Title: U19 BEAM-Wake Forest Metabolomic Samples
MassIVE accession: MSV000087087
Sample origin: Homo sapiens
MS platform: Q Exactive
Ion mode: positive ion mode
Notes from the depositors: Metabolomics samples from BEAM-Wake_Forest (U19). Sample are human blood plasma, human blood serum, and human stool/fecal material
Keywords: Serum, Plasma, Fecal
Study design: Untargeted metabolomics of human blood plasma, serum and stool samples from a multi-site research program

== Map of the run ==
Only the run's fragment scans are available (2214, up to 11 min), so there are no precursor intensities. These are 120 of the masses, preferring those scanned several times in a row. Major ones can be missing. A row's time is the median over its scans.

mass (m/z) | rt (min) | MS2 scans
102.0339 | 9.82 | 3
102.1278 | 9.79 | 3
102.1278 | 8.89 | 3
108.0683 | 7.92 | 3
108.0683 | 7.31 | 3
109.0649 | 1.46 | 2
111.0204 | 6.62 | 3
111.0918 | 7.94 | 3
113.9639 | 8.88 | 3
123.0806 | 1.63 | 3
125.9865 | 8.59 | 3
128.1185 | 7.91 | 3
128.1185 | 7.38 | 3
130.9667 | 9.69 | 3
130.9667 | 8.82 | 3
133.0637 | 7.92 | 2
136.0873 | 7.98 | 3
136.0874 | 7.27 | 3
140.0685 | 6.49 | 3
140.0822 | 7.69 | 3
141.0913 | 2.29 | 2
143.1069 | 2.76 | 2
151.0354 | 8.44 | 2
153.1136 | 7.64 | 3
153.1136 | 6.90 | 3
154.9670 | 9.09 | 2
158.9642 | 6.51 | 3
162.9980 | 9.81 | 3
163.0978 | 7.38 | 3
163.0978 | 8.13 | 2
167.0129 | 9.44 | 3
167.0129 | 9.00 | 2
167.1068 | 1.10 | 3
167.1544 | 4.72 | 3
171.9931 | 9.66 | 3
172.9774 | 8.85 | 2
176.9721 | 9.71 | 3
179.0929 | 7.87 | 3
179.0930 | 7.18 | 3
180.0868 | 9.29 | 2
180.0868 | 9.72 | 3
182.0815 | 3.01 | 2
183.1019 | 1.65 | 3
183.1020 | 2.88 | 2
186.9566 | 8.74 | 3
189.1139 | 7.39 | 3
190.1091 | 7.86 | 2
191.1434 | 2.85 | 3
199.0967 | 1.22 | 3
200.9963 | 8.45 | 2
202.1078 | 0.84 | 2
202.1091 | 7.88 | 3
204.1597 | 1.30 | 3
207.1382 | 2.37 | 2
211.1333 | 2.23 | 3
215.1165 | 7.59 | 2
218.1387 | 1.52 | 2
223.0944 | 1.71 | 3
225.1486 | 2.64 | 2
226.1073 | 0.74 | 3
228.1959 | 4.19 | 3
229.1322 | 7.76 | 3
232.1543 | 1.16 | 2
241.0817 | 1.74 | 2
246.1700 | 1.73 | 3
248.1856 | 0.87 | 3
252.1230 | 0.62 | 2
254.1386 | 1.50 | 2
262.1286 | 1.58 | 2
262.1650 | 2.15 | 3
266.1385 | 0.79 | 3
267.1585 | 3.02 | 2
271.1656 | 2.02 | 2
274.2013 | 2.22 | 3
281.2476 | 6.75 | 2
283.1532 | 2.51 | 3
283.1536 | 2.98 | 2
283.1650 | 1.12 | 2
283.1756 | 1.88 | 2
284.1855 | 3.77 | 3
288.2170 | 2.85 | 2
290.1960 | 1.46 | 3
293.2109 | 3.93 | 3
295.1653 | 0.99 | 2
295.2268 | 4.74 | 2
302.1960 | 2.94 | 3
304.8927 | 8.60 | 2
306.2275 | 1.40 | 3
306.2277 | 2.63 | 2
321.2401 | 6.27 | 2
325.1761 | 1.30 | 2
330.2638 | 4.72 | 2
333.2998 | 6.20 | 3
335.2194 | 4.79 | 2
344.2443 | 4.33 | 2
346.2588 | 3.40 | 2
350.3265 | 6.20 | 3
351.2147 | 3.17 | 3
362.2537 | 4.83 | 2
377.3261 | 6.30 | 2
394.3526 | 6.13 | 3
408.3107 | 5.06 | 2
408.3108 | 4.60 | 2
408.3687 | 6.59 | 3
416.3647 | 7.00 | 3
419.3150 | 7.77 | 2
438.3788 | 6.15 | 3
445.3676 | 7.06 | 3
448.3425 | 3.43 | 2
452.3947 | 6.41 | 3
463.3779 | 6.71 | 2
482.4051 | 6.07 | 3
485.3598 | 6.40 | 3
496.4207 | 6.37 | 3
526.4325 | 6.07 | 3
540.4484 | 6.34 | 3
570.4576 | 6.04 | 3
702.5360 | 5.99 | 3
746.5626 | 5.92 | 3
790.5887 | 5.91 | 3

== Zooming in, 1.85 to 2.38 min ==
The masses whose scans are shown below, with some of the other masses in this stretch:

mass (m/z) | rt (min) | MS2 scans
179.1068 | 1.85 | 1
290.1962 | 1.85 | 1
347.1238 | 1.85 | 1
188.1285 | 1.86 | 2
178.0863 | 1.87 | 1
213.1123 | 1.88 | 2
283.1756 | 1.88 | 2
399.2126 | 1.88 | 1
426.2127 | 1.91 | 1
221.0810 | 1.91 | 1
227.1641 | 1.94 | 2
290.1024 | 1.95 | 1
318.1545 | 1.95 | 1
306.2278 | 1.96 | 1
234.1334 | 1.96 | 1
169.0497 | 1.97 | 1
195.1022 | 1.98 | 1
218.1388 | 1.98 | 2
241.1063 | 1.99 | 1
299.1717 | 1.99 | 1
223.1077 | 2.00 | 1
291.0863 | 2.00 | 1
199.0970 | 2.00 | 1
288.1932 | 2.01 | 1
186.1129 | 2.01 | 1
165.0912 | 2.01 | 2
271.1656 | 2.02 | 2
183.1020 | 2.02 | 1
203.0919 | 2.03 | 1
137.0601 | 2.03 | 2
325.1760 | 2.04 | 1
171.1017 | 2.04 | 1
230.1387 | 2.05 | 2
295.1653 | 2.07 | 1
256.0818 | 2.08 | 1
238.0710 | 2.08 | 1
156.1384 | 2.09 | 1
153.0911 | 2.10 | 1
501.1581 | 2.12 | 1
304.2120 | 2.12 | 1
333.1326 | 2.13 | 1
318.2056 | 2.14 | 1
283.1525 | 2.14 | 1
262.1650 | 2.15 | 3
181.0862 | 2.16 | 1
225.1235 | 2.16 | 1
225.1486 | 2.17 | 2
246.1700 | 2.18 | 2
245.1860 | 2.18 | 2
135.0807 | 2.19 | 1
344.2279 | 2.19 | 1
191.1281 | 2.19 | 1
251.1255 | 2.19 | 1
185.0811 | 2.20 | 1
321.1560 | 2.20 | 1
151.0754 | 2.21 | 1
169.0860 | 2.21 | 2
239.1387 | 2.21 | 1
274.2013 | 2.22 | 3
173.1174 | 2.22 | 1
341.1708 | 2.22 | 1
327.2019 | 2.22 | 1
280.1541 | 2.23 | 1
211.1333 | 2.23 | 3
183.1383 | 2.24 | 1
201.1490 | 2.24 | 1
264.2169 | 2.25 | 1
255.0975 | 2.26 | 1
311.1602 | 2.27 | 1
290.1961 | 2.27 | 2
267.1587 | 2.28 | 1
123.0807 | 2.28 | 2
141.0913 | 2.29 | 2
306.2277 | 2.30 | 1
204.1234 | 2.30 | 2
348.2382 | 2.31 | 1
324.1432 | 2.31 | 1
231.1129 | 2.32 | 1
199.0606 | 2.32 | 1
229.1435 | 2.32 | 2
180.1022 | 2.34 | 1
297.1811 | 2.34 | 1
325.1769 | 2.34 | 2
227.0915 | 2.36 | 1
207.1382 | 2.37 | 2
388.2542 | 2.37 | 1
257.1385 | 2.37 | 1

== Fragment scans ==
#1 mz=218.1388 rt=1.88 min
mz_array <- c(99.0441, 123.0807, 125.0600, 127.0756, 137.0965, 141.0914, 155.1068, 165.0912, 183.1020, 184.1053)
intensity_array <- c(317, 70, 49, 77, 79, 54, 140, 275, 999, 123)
Likely formula C10H16O4 ([M+NH4]+, ion C10H20NO4+). Confidence 0.99.
Possible structures for C10H16O4 [M+NH4]+ (probability): 6,9-dioxo-decanoic acid, CC(=O)CCC(=O)CCCCC(=O)O 18%; not listed 82%
Peak assignments: 99.0441: C5H7O2+; 123.0807: C8H11O+; 125.0600: C7H9O2+; 127.0756: C7H11O2+; 137.0965: C9H13O+; 141.0914: C8H13O2+; 155.1068: C9H15O2+; 165.0912: C10H13O2+; 183.1020: C10H15O3+

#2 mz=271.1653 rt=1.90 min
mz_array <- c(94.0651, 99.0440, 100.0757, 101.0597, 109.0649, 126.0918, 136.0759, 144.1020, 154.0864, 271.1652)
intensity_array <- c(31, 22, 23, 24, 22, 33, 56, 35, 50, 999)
Tentative composition C13H23N2O4+. Confidence 0.83.
Possible structures for C13H19NO4 [M+NH4]+ (probability): CC=C(C)C(=O)OC1CCN2CC=C(C(O)O)C12 7%; 9-Angeloylretronecine N-oxide, CC=C(C)C(=O)OCC1=CC[N+]2([O-])CCC(O)C12 5%; not listed 88%
Peak assignments: 94.0651: C6H8N+; 99.0440: C5H7O2+; 100.0757: C5H10NO+; 101.0597: C5H9O2+; 109.0649: C7H9O+; 126.0918: C7H12NO+; 136.0759: C8H10NO+; 144.1020: C7H14NO2+; 154.0864: C8H12NO2+; 271.1652: C13H23N2O4+ (precursor)

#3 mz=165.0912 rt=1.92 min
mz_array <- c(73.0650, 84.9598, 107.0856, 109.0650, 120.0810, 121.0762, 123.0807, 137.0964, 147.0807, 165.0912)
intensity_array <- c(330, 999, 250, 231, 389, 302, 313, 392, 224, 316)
Elutes with scan 1, and together they fit one molecule, C10H16O4, as [M+NH4]+ there and [M+H-2H2O]+ here. Going by this scan only: Losses from the precursor: H2O to 147.0807, CO to 137.0964, C2H2O to 123.0807. By mass alone: 137.0964 C9H13O+, 123.0807 C8H11O+, 121.0762 C7H9N2+, 120.0810 C8H10N+, 109.0650 C7H9O+, 107.0856 C8H11+, 73.0650 C4H9O+. Possible markers: 120.0810 (phenylalanine immonium).

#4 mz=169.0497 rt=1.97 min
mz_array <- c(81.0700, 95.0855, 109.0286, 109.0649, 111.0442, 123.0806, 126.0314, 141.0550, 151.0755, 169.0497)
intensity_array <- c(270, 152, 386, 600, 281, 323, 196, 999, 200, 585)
Likely formula C8H8O4 ([M+H]+, ion C8H9O4+). Confidence 0.95.
Possible structures for C8H8O4 [M+H]+ (probability): 2,6-Dimethoxyquinone, COC1=CC(=O)C=C(OC)C1=O 18%; 2,5-Dimethoxy-1,4-benzoquinone, COC1=CC(=O)C(OC)=CC1=O 14%; 4,5-dimethoxycyclohexa-3,5-diene-1,2-dione, COC1=CC(=O)C(=O)C=C1OC 5%; 3,5-dimethoxycyclohexa-3,5-diene-1,2-dione, COC1=CC(=O)C(=O)C(OC)=C1 4%; not listed 59%
Peak assignments: 81.0700: C6H9+; 109.0286: C6H5O2+; 111.0442: C6H7O2+; 126.0314: C6H6O3+•; 141.0550: C7H9O3+; 169.0497: C8H9O4+ (precursor)

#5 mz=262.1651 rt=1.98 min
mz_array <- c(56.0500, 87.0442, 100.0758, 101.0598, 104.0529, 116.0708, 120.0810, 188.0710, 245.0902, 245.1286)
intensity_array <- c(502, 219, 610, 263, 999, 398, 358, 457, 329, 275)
Ion formula C12H24NO5+; adduct and structure open. This scan alone may not settle the call. Confidence 0.91.
Peak assignments: 87.0442: C4H7O2+; 101.0598: C5H9O2+

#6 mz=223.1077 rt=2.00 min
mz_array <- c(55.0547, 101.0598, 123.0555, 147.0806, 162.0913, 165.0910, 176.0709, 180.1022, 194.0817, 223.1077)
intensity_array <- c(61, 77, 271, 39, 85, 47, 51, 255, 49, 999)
Ion formula C11H15N2O3+; adduct and structure open. Confidence 0.96.
Peak assignments: 55.0547: C4H7+; 101.0598: C5H9O2+; 123.0555: C6H7N2O+; 147.0806: C10H11O+; 162.0913: C10H12NO+; 165.0910: C10H13O2+; 176.0709: C10H10NO2+; 180.1022: C10H14NO2+; 194.0817: C10H12NO3+; 223.1077: C11H15N2O3+ (precursor)

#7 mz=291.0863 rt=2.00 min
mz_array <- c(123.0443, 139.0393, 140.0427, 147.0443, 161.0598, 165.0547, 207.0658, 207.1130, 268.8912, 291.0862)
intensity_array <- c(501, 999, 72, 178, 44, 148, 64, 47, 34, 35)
Level 2: epicatechin | C15H14O6 | [M+H]+ | Oc1cc(O)c2c(c1)OC(c1ccc(O)c(O)c1)C(O)C2 Ambiguous: 3`,4,4`,5,7-Pentahydroxyflavan (Oc1cc(O)c2c(c1)OC(c1ccc(O)c(O)c1)CC2O) fits too. Class: Flavonoids.
Peak assignments: 123.0443: C7H7O2+; 139.0393: C7H7O3+; 147.0443: C9H7O2+; 161.0598: C10H9O2+; 165.0547: C9H9O3+; 207.0658: C11H11O4+; 291.0862: C15H15O6+ (precursor)

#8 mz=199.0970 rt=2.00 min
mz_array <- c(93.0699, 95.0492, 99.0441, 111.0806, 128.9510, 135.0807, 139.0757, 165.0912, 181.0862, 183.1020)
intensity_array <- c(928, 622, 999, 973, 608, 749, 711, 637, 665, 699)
Ion formula C10H15O4+; adduct and structure open. Confidence 0.99.
Peak assignments: 93.0699: C7H9+; 95.0492: C6H7O+; 99.0441: C5H7O2+; 111.0806: C7H11O+; 135.0807: C9H11O+; 139.0757: C8H11O2+; 181.0862: C10H13O3+

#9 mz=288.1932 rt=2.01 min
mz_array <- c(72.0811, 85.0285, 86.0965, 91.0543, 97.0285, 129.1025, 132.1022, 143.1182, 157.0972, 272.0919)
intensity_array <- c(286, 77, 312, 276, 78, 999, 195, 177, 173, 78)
Likely formula C13H25N3O4 ([M+H]+, ion C13H26N3O4+). Confidence 0.94. Class: Carboxylic acids and derivatives.
Possible structures for C13H25N3O4 [M+H]+ (probability): Gly-Val-Leu, CC(C)CC(NC(=O)C(NC(=O)CN)C(C)C)C(=O)O 32%; Gly-Val-Ile, CCC(C)C(NC(=O)C(NC(=O)CN)C(C)C)C(=O)O 7%; not listed 61%
Peak assignments: 72.0811: C4H10N+; 85.0285: C4H5O2+; 86.0965: C5H12N+; 91.0543: C7H7+; 97.0285: C5H5O2+; 129.1025: C6H13N2O+; 132.1022: C6H14NO2+; 143.1182: C7H15N2O+; 157.0972: C7H13N2O2+

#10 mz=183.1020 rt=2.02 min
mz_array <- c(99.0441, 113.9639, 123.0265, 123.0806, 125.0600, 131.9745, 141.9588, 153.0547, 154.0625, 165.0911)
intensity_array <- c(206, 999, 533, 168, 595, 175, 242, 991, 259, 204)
Likely formula C10H14O3 ([M+H]+, ion C10H15O3+). Confidence 0.78.
Peak assignments: 99.0441: C5H7O2+; 123.0806: C8H11O+; 125.0600: C7H9O2+; 153.0547: C8H9O3+; 154.0625: C8H10O3+•; 165.0911: C10H13O2+

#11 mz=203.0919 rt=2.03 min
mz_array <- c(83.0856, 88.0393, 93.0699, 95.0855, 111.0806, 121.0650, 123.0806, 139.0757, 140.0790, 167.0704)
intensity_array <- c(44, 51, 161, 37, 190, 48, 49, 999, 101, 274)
Likely formula C9H14O5 ([M+H]+, ion C9H15O5+). Confidence 0.86.
Peak assignments: 83.0856: C6H11+; 93.0699: C7H9+; 111.0806: C7H11O+; 121.0650: C8H9O+; 123.0806: C8H11O+; 139.0757: C8H11O2+; 167.0704: C9H11O3+

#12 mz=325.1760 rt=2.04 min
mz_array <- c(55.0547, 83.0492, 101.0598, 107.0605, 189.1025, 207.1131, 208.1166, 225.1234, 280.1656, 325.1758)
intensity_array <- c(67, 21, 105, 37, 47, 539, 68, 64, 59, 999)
Level 4: C16H24N2O5 | [M+H]+.
Peak assignments: 55.0547: C4H7+; 101.0598: C5H9O2+; 107.0605: C6H7N2+; 189.1025: C11H13N2O+; 207.1131: C11H15N2O2+; 225.1234: C11H17N2O3+; 325.1758: C16H25N2O5+ (precursor)

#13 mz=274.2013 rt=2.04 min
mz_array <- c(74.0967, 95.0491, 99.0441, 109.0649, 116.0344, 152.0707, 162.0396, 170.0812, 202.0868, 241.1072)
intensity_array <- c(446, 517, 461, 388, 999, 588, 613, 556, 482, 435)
Tentative composition C14H28NO4+.

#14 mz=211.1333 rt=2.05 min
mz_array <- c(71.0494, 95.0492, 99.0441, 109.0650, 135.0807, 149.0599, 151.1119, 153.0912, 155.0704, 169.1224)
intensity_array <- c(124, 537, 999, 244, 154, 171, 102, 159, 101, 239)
Likely formula C12H18O3 ([M+H]+, ion C12H19O3+). Confidence 0.89.
Peak assignments: 71.0494: C4H7O+; 95.0492: C6H7O+; 99.0441: C5H7O2+; 109.0650: C7H9O+; 135.0807: C9H11O+; 149.0599: C9H9O2+; 151.1119: C10H15O+; 153.0912: C9H13O2+; 155.0704: C8H11O3+; 169.1224: C10H17O2+

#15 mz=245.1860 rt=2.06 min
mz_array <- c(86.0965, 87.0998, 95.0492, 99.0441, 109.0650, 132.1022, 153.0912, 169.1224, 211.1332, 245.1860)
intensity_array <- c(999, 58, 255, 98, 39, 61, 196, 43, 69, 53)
Tentatively Leucylleucine, CC(C)CC(N)C(=O)NC(CC(C)C)C(=O)O or a related isomer (C12H24N2O3, [M+H]+). Confidence 0.51. Class: Carboxylic acids and derivatives.
Peak assignments: 86.0965: C5H12N+; 95.0492: C6H7O+; 99.0441: C5H7O2+; 132.1022: C6H14NO2+; 153.0912: C9H13O2+; 169.1224: C10H17O2+; 245.1860: C12H25N2O3+ (precursor)

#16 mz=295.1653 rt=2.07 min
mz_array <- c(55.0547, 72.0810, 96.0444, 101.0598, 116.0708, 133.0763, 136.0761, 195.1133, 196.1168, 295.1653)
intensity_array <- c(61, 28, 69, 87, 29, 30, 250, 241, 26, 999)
Ion formula C15H23N2O4+; adduct and structure open. Confidence 1.00.
Peak assignments: 55.0547: C4H7+; 72.0810: C4H10N+; 96.0444: C5H6NO+; 101.0598: C5H9O2+; 116.0708: C5H10NO2+; 133.0763: C8H9N2+; 136.0761: C8H10NO+; 195.1133: C10H15N2O2+; 295.1653: C15H23N2O4+ (precursor)

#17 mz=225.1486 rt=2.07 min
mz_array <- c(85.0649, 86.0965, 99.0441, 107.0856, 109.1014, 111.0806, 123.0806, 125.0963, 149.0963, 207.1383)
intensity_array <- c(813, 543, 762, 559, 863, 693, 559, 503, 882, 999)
Losses from the precursor: H2O to 207.1383. By mass alone: 149.0963 C10H13O+, 125.0963 C8H13O+, 123.0806 C8H11O+, 111.0806 C7H11O+, 109.1014 C8H13+, 107.0856 C8H11+, 99.0441 C5H7O2+, 86.0965 C5H12N+, 85.0649 C5H9O+. Possible markers: 86.0965 (leucine or isoleucine immonium).

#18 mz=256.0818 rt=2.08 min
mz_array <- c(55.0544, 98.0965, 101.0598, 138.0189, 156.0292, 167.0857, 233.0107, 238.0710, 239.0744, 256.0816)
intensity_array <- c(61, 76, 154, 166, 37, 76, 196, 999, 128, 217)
Likely formula C11H13NO6 ([M+H]+, ion C11H14NO6+). Confidence 0.84.
Peak assignments: 55.0544: C4H7+; 101.0598: C5H9O2+; 138.0189: C6H4NO3+; 238.0710: C11H12NO5+; 256.0816: C11H14NO6+ (precursor)

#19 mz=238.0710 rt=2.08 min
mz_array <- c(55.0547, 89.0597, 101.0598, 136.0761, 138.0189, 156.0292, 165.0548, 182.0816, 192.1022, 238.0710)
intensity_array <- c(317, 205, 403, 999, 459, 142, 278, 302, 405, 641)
Comes out with scan 18, and the two masses fit one molecule, C11H13NO6, as [M+H]+ there and [M+H-H2O]+ here. The ion is then C11H12NO5+.
Peak assignments: 55.0547: C4H7+; 101.0598: C5H9O2+; 136.0761: C8H10NO+; 138.0189: C6H4NO3+; 156.0292: C6H6NO4+; 165.0548: C9H9O3+; 182.0816: C9H12NO3+; 238.0710: C11H12NO5+ (precursor)

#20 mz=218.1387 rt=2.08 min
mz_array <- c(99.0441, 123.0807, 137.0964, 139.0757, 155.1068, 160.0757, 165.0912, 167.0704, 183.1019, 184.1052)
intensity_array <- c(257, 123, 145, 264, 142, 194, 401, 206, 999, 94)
Ion formula C10H20NO4+; adduct and structure open. Confidence 1.00.
Peak assignments: 99.0441: C5H7O2+; 123.0807: C8H11O+; 137.0964: C9H13O+; 139.0757: C8H11O2+; 155.1068: C9H15O2+; 165.0912: C10H13O2+; 183.1019: C10H15O3+

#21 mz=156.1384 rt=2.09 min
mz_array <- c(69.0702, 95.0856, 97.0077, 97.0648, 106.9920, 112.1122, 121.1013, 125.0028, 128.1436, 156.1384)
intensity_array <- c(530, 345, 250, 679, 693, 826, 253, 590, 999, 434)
Ion formula C9H18NO+; adduct and structure open. Confidence 0.97.
Peak assignments: 69.0702: C5H9+; 95.0856: C7H11+; 97.0648: C6H9O+; 112.1122: C7H14N+; 121.1013: C9H13+; 128.1436: C8H18N+; 156.1384: C9H18NO+ (precursor)

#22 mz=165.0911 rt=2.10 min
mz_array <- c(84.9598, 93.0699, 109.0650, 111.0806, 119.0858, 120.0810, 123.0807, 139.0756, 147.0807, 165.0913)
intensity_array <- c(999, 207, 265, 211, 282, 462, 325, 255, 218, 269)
This mass peaks at the same time as that of scan 1, and together they fit one molecule, C10H16O4, as [M+NH4]+ there and [M+H-2H2O]+ here. Without that clue: Losses from the precursor: H2O to 147.0807, C2H2O to 123.0807, CH2O2 to 119.0858. By mass alone: 139.0756 C8H11O2+, 123.0807 C8H11O+, 120.0810 C8H10N+, 119.0858 C9H11+, 111.0806 C7H11O+, 109.0650 C7H9O+, 93.0699 C7H9+. Possible markers: 120.0810 (phenylalanine immonium).

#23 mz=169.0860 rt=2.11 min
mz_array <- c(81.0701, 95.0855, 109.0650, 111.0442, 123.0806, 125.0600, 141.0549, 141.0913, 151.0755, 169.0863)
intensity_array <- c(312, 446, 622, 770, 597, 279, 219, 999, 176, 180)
Ion formula C9H13O3+; adduct and structure open. Confidence 1.00.
Possible structures (probability): 4,7-dioxononanoic acid, CCC(=O)CCC(=O)CCC(=O)O as [M+H-H2O]+ 7%; Epoxyoxophorone, CC1(C)CC(=O)C2OC2(C)C1=O as [M+H]+ 4%; not listed 89%
Peak assignments: 81.0701: C6H9+; 95.0855: C7H11+; 109.0650: C7H9O+; 111.0442: C6H7O2+; 123.0806: C8H11O+; 125.0600: C7H9O2+; 141.0549: C7H9O3+; 141.0913: C8H13O2+; 151.0755: C9H11O2+; 169.0863: C9H13O3+ (precursor)

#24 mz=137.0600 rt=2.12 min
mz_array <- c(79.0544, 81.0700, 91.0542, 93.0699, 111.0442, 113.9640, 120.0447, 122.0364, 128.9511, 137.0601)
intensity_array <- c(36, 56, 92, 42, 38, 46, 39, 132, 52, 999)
Ion formula C8H9O2+; adduct and structure open. Confidence 0.99.
Peak assignments: 79.0544: C6H7+; 81.0700: C6H9+; 91.0542: C7H7+; 93.0699: C7H9+; 111.0442: C6H7O2+; 122.0364: C7H6O2+•; 137.0601: C8H9O2+ (precursor)

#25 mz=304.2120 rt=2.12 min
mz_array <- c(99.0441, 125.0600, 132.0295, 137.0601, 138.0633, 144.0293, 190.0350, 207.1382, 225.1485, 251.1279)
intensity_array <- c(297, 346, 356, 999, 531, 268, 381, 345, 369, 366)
Likely the lipid CAR 8:0;O (C15H29NO5, [M+H]+). This scan alone may not settle the call. Confidence 0.72.
Peak assignments: 99.0441: C5H7O2+; 125.0600: C7H9O2+; 132.0295: C4H6NO4+; 137.0601: C8H9O2+; 144.0293: C5H6NO4+; 207.1382: C13H19O2+; 225.1485: C13H21O3+

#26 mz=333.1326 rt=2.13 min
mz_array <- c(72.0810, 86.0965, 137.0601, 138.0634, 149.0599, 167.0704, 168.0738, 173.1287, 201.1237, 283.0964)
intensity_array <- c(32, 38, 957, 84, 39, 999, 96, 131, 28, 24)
Ion formula C18H21O6+; adduct and structure open. Confidence 1.00.
Peak assignments: 137.0601: C8H9O2+; 167.0704: C9H11O3+

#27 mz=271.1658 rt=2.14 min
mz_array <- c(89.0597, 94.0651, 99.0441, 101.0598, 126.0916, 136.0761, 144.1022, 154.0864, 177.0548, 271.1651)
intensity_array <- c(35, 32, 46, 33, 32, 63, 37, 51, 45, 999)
Tentative composition C13H23N2O4+. This scan alone may not settle the call. Confidence 0.80.
Peak assignments: 89.0597: C4H9O2+; 94.0651: C6H8N+; 99.0441: C5H7O2+; 101.0598: C5H9O2+; 126.0916: C7H12NO+; 136.0761: C8H10NO+; 144.1022: C7H14NO2+; 154.0864: C8H12NO2+; 271.1651: C13H23N2O4+ (precursor)

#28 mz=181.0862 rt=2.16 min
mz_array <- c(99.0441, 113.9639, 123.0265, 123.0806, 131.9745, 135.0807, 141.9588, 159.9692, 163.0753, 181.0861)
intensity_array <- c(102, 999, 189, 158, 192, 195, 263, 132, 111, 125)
Tentative composition C10H13O3+. Some main peaks are unassigned, so the spectrum may be mixed.

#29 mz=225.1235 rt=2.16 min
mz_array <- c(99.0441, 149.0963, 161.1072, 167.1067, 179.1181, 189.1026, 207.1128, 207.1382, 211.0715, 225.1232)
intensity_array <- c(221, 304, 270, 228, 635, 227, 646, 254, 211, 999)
Likely formula C11H16N2O3 ([M+H]+, ion C11H17N2O3+). Confidence 0.85.
Peak assignments: 99.0441: C5H7O2+; 149.0963: C10H13O+; 161.1072: C10H13N2+; 167.1067: C10H15O2+; 179.1181: C10H15N2O+; 189.1026: C11H13N2O+; 207.1128: C11H15N2O2+; 225.1232: C11H17N2O3+ (precursor)

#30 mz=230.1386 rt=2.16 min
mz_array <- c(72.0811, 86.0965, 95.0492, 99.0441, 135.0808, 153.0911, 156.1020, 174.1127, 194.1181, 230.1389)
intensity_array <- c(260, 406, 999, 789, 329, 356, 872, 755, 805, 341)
Ion formula C11H20NO4+; adduct and structure open. Confidence 0.99.
Peak assignments: 72.0811: C4H10N+; 86.0965: C5H12N+; 95.0492: C6H7O+; 99.0441: C5H7O2+; 135.0808: C9H11O+; 153.0911: C9H13O2+; 156.1020: C8H14NO2+; 174.1127: C8H16NO3+; 194.1181: C11H16NO2+; 230.1389: C11H20NO4+ (precursor)

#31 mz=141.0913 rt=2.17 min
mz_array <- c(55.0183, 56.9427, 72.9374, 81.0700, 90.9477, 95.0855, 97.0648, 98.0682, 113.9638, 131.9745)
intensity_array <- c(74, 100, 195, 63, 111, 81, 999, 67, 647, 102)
Ion formula C8H13O2+; adduct and structure open. Some main peaks are unassigned, so the spectrum may be mixed.

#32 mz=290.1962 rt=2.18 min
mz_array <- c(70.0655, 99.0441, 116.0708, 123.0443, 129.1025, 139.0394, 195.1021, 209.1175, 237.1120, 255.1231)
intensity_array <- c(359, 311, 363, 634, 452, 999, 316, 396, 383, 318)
Tentative composition C14H28NO5+. This scan alone may not settle the call. Confidence 0.72.
Peak assignments: 70.0655: C4H8N+; 99.0441: C5H7O2+; 116.0708: C5H10NO2+; 123.0443: C7H7O2+; 139.0394: C7H7O3+; 195.1021: C11H15O3+; 209.1175: C12H17O3+

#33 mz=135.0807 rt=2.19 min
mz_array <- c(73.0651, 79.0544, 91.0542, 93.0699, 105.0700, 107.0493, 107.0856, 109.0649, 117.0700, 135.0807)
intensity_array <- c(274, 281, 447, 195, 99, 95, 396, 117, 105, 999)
Ion formula C9H11O+; adduct and structure open. Confidence 1.00.
Peak assignments: 79.0544: C6H7+; 91.0542: C7H7+; 93.0699: C7H9+; 105.0700: C8H9+; 107.0493: C7H7O+; 107.0856: C8H11+; 109.0649: C7H9O+; 117.0700: C9H9+; 135.0807: C9H11O+ (precursor)

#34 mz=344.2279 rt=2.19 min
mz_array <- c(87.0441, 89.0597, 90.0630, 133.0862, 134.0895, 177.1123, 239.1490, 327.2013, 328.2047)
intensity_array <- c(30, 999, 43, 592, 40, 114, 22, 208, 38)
[M+NH4]+ of C14H30O8: heptaethylene glycol, OCCOCCOCCOCCOCCOCCOCCO, or an isomer much like it. Confidence 0.98. Class: Organooxygen compounds.
Possible structures for C14H30O8 [M+NH4]+ (probability): heptaethylene glycol, OCCOCCOCCOCCOCCOCCOCCO 48%; not listed 52%
Peak assignments: 89.0597: C4H9O2+; 133.0862: C6H13O3+; 177.1123: C8H17O4+; 327.2013: C14H31O8+

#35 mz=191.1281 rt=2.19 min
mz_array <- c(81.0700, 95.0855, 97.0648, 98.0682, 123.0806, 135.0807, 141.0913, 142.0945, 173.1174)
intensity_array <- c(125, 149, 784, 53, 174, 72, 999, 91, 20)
Likely formula C9H18O4 ([M+H]+, ion C9H19O4+). Confidence 0.96.
Possible structures for C9H18O4 [M+H]+ (probability): 2-(methoxymethyl)-4,6-dimethyloxane-3,5-diol, COCC1OC(C)C(O)C(C)C1O 4%; methyl (6S)-6,8-dihydroxyoctanoate, COC(=O)CCCCC(O)CCO 4%; 2-(methoxymethyl)-5,6-dimethyloxane-3,4-diol, COCC1OC(C)C(C)C(O)C1O 4%; not listed 88%
Peak assignments: 81.0700: C6H9+; 95.0855: C7H11+; 97.0648: C6H9O+; 123.0806: C8H11O+; 141.0913: C8H13O2+

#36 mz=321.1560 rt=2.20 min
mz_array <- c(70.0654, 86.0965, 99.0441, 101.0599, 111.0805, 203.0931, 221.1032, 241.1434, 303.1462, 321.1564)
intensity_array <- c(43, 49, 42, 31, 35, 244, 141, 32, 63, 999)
Tentative composition C15H21N4O4+. Another ion of the same compound would help confirm this. Confidence 0.71.
Peak assignments: 70.0654: C4H8N+; 86.0965: C5H12N+; 99.0441: C5H7O2+; 101.0599: C5H9O2+; 111.0805: C7H11O+; 203.0931: C10H11N4O+; 221.1032: C10H13N4O2+; 303.1462: C15H19N4O3+; 321.1564: C15H21N4O4+ (precursor)

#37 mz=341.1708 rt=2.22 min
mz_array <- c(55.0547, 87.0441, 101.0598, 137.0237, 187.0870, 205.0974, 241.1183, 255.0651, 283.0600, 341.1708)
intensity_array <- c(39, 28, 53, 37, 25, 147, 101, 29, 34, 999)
Likely formula C16H24N2O6 ([M+H]+, ion C16H25N2O6+). Confidence 0.74.
Peak assignments: 55.0547: C4H7+; 87.0441: C4H7O2+; 101.0598: C5H9O2+; 137.0237: C7H5O3+; 187.0870: C11H11N2O+; 205.0974: C11H13N2O2+; 241.1183: C11H17N2O4+; 341.1708: C16H25N2O6+ (precursor)

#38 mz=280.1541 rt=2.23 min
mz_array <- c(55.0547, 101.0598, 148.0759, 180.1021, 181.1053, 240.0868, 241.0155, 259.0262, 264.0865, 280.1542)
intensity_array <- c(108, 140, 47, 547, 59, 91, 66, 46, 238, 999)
Ion formula C15H22NO4+; adduct and structure open. Confidence 0.99.
Peak assignments: 55.0547: C4H7+; 101.0598: C5H9O2+; 148.0759: C9H10NO+; 180.1021: C10H14NO2+; 280.1542: C15H22NO4+ (precursor)

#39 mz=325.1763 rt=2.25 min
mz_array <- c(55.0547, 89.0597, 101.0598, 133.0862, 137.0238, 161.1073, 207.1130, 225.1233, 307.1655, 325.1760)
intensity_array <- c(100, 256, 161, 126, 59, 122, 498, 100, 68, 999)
Tentative composition C16H25N2O5+. This scan alone may not settle the call. Confidence 0.79.
Peak assignments: 55.0547: C4H7+; 89.0597: C4H9O2+; 101.0598: C5H9O2+; 133.0862: C6H13O3+; 137.0238: C7H5O3+; 161.1073: C10H13N2+; 207.1130: C11H15N2O2+; 225.1233: C11H17N2O3+; 307.1655: C16H23N2O4+; 325.1760: C16H25N2O5+ (precursor)

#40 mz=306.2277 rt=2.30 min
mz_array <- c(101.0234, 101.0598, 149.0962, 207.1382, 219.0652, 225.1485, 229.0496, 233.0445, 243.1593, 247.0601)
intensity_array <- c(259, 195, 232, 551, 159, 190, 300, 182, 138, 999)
Likely formula C15H28O5 ([M+NH4]+, ion C15H32NO5+). This scan alone may not settle the call. Confidence 0.73.
Peak assignments: 101.0234: C4H5O3+; 101.0598: C5H9O2+; 149.0962: C10H13O+; 207.1382: C13H19O2+; 225.1485: C13H21O3+; 243.1593: C13H23O4+

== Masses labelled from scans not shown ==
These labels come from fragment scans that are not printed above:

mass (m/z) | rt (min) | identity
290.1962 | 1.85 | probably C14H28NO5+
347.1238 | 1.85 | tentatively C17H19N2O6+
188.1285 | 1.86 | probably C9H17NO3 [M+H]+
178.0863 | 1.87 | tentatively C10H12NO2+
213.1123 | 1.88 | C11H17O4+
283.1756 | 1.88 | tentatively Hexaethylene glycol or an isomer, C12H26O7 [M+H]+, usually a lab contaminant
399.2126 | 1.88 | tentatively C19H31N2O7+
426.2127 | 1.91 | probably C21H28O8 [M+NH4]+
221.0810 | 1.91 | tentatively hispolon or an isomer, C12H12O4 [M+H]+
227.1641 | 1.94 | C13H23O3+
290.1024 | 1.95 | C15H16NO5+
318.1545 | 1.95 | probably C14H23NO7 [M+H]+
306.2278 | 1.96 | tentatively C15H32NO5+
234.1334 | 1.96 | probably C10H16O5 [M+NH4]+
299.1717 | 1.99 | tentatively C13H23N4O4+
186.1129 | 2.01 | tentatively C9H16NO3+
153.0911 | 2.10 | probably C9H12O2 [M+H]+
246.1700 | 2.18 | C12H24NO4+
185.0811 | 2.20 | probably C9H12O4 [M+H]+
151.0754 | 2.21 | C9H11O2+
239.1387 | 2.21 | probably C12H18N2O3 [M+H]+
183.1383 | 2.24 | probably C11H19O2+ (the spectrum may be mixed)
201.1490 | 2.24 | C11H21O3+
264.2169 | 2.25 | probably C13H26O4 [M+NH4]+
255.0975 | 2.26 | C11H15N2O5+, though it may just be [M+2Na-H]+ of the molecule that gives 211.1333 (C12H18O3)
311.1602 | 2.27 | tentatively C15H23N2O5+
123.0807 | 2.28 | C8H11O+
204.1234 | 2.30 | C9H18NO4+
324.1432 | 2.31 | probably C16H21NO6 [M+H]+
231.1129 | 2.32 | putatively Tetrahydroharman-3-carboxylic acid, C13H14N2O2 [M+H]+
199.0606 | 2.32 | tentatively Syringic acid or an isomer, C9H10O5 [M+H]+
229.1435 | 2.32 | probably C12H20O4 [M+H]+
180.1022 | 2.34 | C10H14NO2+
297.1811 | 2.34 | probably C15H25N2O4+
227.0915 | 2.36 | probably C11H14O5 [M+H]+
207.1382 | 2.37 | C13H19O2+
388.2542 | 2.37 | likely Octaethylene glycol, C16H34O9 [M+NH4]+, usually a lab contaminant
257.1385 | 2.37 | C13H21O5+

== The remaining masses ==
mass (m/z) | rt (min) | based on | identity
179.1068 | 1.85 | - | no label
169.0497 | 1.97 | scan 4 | probably C8H8O4 [M+H]+
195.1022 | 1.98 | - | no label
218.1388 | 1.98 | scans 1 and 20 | probably C10H16O4 [M+NH4]+
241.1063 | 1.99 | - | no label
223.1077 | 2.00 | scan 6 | C11H15N2O3+
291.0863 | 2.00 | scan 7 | putatively epicatechin or an isomer, C15H14O6 [M+H]+
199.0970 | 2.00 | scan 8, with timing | probably [M+H-H2O]+ of the molecule that gives 234.1334 (C10H16O5)
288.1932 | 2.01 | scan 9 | probably C13H25N3O4 [M+H]+
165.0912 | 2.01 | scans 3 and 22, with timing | probably [M+H-H2O]+ of the molecule that gives 183.1020 (C10H14O3)
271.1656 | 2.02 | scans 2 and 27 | tentatively C13H23N2O4+
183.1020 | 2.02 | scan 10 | probably C10H14O3 [M+H]+
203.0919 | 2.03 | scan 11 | probably C9H14O5 [M+H]+
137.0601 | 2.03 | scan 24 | C8H9O2+
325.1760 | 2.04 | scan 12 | probably C16H24N2O5 [M+H]+
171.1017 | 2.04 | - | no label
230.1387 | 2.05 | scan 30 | C11H20NO4+
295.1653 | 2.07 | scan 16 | C15H23N2O4+
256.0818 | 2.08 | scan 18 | probably C11H13NO6 [M+H]+
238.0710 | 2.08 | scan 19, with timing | probably [M+H-H2O]+ of the molecule that gives 256.0818 (C11H13NO6)
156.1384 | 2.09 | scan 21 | C9H18NO+
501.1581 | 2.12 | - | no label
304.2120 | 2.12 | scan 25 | likely CAR 8:0;O, C15H29NO5 [M+H]+
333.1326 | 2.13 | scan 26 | C18H21O6+
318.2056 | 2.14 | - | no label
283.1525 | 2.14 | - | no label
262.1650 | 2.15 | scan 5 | probably C12H24NO5+
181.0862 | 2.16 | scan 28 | tentatively C10H13O3+ (the spectrum may be mixed)
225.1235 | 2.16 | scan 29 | probably C11H16N2O3 [M+H]+
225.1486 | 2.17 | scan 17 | no label
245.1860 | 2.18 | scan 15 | tentatively Leucylleucine or an isomer, C12H24N2O3 [M+H]+
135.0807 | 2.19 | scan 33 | C9H11O+
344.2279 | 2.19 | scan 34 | heptaethylene glycol or an isomer, C14H30O8 [M+NH4]+, usually a lab contaminant
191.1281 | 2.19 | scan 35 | probably C9H18O4 [M+H]+
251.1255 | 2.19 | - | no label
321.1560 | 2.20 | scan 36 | tentatively C15H21N4O4+
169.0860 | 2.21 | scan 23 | C9H13O3+
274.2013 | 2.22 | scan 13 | tentatively C14H28NO4+
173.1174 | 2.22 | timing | probably [M+H-H2O]+ of the molecule that gives 191.1281 (C9H18O4)
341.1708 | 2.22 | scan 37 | probably C16H24N2O6 [M+H]+
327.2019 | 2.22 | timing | probably [M+H]+ of the molecule that gives 344.2279 (heptaethylene glycol or an isomer), usually a lab contaminant
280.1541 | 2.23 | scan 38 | C15H22NO4+
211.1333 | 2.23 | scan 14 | probably C12H18O3 [M+H]+
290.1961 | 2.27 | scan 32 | tentatively C14H28NO5+
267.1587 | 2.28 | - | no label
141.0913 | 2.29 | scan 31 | probably C8H13O2+ (the spectrum may be mixed)
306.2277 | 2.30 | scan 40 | probably C15H28O5 [M+NH4]+
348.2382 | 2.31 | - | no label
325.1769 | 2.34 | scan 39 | tentatively C16H25N2O5+

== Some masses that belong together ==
- At 1.96 min, 2 masses probably come from one molecule, C10H16O5: 234.1334 [M+NH4]+ and 199.0970 [M+H-H2O]+.
- At 2.02 min, 2 masses probably come from one molecule, C10H14O3: 183.1020 [M+H]+ and 165.0912 [M+H-H2O]+.
- At 2.08 min, 2 masses probably come from one molecule, C11H13NO6: 256.0818 [M+H]+ and 238.0710 [M+H-H2O]+.
- At 2.19 min, 2 masses probably come from one molecule, heptaethylene glycol or an isomer (C14H30O8), usually a lab contaminant: 344.2279 [M+NH4]+ and 327.2019 [M+H]+.
- At 2.19 min, 2 masses probably come from one molecule, C9H18O4: 191.1281 [M+H]+ and 173.1174 [M+H-H2O]+.